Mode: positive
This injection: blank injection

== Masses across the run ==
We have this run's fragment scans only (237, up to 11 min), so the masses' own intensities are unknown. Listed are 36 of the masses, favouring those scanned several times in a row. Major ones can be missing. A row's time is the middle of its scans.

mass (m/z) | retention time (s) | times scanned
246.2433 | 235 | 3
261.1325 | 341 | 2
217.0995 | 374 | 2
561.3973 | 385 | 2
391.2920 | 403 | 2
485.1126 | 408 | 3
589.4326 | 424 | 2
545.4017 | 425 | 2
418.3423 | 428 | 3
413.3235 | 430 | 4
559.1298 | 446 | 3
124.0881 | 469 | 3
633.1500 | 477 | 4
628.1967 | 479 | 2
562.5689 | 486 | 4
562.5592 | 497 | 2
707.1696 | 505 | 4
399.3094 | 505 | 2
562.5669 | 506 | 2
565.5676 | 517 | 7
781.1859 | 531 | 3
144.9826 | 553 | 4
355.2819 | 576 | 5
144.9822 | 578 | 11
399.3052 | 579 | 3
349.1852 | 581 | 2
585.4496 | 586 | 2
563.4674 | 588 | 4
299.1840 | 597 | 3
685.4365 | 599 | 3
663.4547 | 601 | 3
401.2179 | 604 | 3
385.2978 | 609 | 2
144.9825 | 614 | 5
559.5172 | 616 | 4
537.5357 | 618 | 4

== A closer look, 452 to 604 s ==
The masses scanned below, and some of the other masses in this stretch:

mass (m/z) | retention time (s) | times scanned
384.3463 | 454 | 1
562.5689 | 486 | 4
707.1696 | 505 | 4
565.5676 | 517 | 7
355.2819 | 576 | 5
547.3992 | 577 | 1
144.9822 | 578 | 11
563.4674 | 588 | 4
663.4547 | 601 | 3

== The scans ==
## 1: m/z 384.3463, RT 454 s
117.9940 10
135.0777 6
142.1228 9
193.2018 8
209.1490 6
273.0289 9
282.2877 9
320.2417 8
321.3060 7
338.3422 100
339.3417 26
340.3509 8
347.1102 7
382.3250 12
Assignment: Composition C23H46NO3+; not identified further.
Peaks:
m/z 142.1228 C8H16NO+
m/z 338.3422 C22H44NO+

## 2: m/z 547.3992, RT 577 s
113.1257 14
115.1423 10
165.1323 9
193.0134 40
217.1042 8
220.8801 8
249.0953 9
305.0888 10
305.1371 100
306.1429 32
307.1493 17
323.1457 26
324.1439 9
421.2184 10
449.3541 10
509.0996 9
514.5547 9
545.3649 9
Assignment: Composition C33H55O6+; not identified further. Likely class: Benzene and substituted derivatives.
Peaks:
m/z 193.0134 C9H5O5+
m/z 305.1371 C17H21O5+

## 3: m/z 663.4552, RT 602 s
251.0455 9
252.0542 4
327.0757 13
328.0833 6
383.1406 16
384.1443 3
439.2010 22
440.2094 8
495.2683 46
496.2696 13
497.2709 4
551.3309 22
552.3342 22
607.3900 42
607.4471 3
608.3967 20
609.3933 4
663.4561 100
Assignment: C42H63O4P, seen as [M+H]+. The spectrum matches Tris(2,4-di-tert-butylphenyl)phosphate, CC(C)(C)c1ccc(OP(=O)(Oc2ccc(C(C)(C)C)cc2C(C)(C)C)Oc2ccc(C(C)(C)C)cc2C(C)(C)C)c(C(C)(C)C)c1 (MSI level 2). Class: Organic phosphoric acids and derivatives.
Peaks:
m/z 383.1406 C22H24O4P+
m/z 439.2010 C26H32O4P+
m/z 440.2094 C26H33O4P+•
m/z 552.3342 C34H49O4P+•
m/z 607.3900 C38H56O4P+
m/z 608.3967 C38H57O4P+•
m/z 663.4561 C42H64O4P+ (precursor)

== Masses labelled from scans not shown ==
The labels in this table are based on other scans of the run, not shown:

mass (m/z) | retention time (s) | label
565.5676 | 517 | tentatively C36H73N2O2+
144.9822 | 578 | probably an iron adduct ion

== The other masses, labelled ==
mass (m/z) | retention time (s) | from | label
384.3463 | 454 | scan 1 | C23H46NO3+
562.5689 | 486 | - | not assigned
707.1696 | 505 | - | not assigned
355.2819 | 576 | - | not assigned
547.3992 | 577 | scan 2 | C33H55O6+
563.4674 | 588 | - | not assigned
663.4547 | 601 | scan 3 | putatively Tris(2,4-di-tert-butylphenyl)phosphate, C42H63O4P [M+H]+, usually a lab contaminant